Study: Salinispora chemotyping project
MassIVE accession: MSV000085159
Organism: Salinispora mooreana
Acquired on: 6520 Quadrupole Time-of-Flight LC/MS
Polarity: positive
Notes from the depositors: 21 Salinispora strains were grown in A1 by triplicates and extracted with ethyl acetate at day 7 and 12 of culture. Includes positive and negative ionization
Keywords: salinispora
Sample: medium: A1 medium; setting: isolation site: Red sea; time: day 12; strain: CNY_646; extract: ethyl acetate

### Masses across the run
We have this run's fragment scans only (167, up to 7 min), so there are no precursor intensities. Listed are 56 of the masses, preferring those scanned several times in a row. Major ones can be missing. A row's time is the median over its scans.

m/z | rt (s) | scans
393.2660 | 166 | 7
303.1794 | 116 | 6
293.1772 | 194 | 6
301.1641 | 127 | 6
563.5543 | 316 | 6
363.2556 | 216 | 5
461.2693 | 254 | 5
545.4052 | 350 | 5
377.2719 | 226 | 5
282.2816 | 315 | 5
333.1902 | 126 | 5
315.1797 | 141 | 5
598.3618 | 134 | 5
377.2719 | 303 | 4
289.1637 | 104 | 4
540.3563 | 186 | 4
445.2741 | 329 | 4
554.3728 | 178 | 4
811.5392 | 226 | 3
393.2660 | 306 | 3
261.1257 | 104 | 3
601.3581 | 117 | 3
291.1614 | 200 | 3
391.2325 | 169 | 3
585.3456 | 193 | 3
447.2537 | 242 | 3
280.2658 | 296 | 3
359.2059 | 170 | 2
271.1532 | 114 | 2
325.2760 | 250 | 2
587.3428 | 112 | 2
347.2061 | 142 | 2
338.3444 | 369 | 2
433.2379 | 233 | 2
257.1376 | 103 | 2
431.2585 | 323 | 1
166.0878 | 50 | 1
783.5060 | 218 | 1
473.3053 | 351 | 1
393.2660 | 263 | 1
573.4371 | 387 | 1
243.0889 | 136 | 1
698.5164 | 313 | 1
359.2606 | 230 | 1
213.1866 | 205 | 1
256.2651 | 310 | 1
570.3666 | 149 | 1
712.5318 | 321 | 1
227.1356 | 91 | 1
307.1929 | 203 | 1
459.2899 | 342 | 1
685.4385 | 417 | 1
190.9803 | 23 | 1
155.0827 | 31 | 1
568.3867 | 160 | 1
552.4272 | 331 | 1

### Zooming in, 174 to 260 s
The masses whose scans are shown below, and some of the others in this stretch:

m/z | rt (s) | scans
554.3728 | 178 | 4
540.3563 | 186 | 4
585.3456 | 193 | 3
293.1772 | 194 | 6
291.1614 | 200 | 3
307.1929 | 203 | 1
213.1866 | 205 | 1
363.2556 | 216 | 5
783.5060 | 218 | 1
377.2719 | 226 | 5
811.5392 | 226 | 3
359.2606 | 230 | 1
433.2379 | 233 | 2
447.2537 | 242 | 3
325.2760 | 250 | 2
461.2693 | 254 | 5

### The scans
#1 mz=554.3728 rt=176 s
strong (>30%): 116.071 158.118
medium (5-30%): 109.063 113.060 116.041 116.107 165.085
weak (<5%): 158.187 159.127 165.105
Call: Ion formula probably C30H52NO8+. This scan alone may not settle the call.
Peaks: 113.060 = C6H9O2+ | 116.071 = C5H10NO2+ | 116.107 = C6H14NO+ | 158.118 = C8H16NO2+

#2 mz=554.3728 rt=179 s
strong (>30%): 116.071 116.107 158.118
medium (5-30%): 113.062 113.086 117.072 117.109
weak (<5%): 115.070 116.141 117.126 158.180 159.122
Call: Composition C30H52NO8+; not identified further. Likely class: Organooxygen compounds. This scan alone may not settle the call.
Peaks: 116.071 = C5H10NO2+ | 116.107 = C6H14NO+ | 117.126 = C7H17O+ | 158.118 = C8H16NO2+

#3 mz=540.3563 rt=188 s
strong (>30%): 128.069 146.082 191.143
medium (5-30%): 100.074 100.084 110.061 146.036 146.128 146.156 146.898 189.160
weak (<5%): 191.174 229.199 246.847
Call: Low-mass fragments fit 146.128 C6H16N3O+, 110.061 C6H8NO+.

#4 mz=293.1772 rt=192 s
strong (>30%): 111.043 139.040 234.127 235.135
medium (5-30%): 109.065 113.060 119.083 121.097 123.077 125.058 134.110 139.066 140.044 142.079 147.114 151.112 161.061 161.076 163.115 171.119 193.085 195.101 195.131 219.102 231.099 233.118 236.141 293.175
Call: Ion formula probably C17H25O4+. This spectrum alone may not be enough to confirm it.

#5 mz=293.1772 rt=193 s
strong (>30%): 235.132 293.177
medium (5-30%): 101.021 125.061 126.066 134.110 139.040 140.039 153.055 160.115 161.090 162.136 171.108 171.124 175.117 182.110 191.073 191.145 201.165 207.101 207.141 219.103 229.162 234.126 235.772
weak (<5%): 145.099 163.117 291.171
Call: Candidate ion formulas, none certain: C17H25O4+, score 0.15. Low-mass fragments fit 153.055 C8H9O3+, 125.061 C7H9O2+.

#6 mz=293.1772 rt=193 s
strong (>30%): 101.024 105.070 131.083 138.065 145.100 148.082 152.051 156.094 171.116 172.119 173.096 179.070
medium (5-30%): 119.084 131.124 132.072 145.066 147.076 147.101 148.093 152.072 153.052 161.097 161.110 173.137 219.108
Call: Candidate ion formulas, none certain: C17H25O4+, score 0.12. Low-mass fragments fit 171.116 C13H15+, 145.100 C11H13+, 105.070 C8H9+, 101.024 C4H5O3+.

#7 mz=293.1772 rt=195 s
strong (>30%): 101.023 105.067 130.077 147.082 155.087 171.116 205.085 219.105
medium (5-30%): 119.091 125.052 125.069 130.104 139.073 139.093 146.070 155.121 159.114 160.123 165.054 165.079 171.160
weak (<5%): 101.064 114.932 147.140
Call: Low-mass fragments fit 171.116 C13H15+.

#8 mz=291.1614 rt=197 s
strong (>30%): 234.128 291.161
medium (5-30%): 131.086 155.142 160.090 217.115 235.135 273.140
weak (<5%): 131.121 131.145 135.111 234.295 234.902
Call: Ion formula probably C17H23O4+. This scan alone may not settle the call.

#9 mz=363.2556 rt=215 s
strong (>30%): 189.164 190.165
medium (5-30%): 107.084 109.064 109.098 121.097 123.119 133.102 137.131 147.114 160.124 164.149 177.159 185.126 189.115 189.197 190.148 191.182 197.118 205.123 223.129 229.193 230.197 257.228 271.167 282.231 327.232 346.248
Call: Ion formula probably C22H35O4+.
Peaks: 107.084 = C8H11+ | 109.064 = C7H9O+ | 133.102 = C10H13+ | 137.131 = C10H17+ | 160.124 = C12H16+• | 189.164 = C14H21+ | 197.118 = C11H17O3+ | 205.123 = C13H17O2+ | 327.232 = C22H31O2+ (2 H2O lost) | 346.248 = C22H34O3+•

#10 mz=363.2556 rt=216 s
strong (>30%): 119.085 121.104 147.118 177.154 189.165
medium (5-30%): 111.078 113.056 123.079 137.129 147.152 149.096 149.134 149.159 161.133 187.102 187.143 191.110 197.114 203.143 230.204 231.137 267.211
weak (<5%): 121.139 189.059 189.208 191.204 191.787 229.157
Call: Composition C22H35O4+; not identified further. This scan alone may not settle the call.

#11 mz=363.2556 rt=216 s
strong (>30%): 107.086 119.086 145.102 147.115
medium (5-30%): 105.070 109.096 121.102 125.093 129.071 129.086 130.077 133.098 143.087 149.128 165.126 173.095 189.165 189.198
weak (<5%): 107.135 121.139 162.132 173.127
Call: Ion C22H35O4+, likely [M+H]+ of C22H34O4; structure open.
Peaks: 105.070 = C8H9+ | 107.086 = C8H11+ | 119.086 = C9H11+ | 121.102 = C9H13+ | 129.071 = C10H9+ | 130.077 = C10H10+• | 145.102 = C11H13+ | 147.115 = C11H15+ | 173.095 = C12H13O+
Possible structures for C22H34O4 [M+H]+ (probability): C=CC1(C)CCC2C(C)(CC(=O)C3C(C)(COC(C)=O)CCCC32C)O1, p=17% | CCC1OC(C(C)=CC(C)C=CC2CC(OC)=C(C)C(=O)O2)CCC1C, p=3% | not listed, p=80%

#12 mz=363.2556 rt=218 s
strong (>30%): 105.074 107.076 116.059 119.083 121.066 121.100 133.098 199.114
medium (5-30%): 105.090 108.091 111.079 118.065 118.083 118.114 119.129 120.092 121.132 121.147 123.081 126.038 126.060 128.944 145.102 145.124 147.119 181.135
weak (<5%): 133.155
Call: Ion formula probably C22H35O4+. Some main peaks are unassigned, so the spectrum may be mixed.

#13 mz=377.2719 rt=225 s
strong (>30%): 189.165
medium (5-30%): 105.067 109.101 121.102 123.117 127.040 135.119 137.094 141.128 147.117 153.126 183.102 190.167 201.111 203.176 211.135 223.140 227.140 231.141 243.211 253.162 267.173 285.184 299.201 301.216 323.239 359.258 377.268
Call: Ion formula probably C23H37O4+. This scan alone may not settle the call.

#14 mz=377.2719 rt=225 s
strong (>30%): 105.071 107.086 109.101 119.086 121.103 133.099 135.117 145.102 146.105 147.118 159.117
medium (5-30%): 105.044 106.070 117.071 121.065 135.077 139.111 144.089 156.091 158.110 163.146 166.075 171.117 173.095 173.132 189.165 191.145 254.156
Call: Ion formula probably C23H37O4+.
Peaks: 105.071 = C8H9+ | 107.086 = C8H11+ | 109.101 = C8H13+ | 119.086 = C9H11+ | 121.065 = C8H9O+ | 135.117 = C10H15+ | 139.111 = C9H15O+ | 145.102 = C11H13+ | 158.110 = C12H14+• | 159.117 = C12H15+ | 171.117 = C13H15+ | 173.095 = C12H13O+ | 173.132 = C13H17+ | 189.165 = C14H21+

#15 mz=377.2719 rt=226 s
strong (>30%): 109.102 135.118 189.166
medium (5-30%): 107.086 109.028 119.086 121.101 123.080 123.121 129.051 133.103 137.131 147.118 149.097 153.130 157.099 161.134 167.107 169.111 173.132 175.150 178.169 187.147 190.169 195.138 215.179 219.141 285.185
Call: Ion formula probably C23H37O4+. This scan alone may not settle the call.
Peaks: 107.086 = C8H11+ | 109.028 = C6H5O2+ | 109.102 = C8H13+ | 119.086 = C9H11+ | 121.101 = C9H13+ | 123.080 = C8H11O+ | 135.118 = C10H15+ | 137.131 = C10H17+ | 147.118 = C11H15+ | 149.097 = C10H13O+ | 167.107 = C10H15O2+ | 173.132 = C13H17+ | 187.147 = C14H19+ | 195.138 = C12H19O2+ | 215.179 = C16H23+

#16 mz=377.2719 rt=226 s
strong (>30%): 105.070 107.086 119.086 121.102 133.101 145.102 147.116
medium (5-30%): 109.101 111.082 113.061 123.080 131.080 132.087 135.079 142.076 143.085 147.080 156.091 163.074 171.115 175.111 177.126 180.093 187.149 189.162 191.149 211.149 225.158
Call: Ion formula probably C23H37O4+.
Peaks: 105.070 = C8H9+ | 107.086 = C8H11+ | 109.101 = C8H13+ | 119.086 = C9H11+ | 123.080 = C8H11O+ | 133.101 = C10H13+ | 135.079 = C9H11O+ | 142.076 = C11H10+• | 143.085 = C11H11+ | 145.102 = C11H13+ | 147.080 = C10H11O+ | 147.116 = C11H15+ | 163.074 = C10H11O2+ | 171.115 = C13H15+ | 175.111 = C12H15O+ | 177.126 = C12H17O+ | 180.093 = C14H12+• | 187.149 = C14H19+

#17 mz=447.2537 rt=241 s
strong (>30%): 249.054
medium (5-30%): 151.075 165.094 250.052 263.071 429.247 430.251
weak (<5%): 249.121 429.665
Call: Candidate ion formulas, none certain: C21H39N2O6S+, score 0.36.

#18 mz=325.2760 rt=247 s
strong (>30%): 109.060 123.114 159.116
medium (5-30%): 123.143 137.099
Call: Ion formula probably C20H37O3+. This scan alone may not settle the call. Some main peaks are unassigned, so the spectrum may be mixed.

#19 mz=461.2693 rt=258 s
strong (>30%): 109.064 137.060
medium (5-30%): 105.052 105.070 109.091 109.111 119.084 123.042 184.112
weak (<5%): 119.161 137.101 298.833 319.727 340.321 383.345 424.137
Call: Ion formula probably C30H37O4+.
Peaks: 105.070 = C8H9+ | 109.064 = C7H9O+ | 137.060 = C8H9O2+

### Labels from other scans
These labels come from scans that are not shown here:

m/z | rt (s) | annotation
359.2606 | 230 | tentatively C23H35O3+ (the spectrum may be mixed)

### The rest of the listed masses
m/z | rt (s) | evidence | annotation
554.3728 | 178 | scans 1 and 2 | tentatively C30H52NO8+
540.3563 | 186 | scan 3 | unknown
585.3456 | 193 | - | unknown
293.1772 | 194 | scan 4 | tentatively C17H25O4+
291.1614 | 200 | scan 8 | tentatively C17H23O4+
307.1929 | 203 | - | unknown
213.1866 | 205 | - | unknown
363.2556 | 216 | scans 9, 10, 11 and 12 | probably C22H34O4 [M+H]+
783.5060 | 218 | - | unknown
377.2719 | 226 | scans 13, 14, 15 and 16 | tentatively C23H37O4+
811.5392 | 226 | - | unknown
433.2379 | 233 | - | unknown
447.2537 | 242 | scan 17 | unknown
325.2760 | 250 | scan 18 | tentatively C20H37O3+ (the spectrum may be mixed)
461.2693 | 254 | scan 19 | tentatively C30H37O4+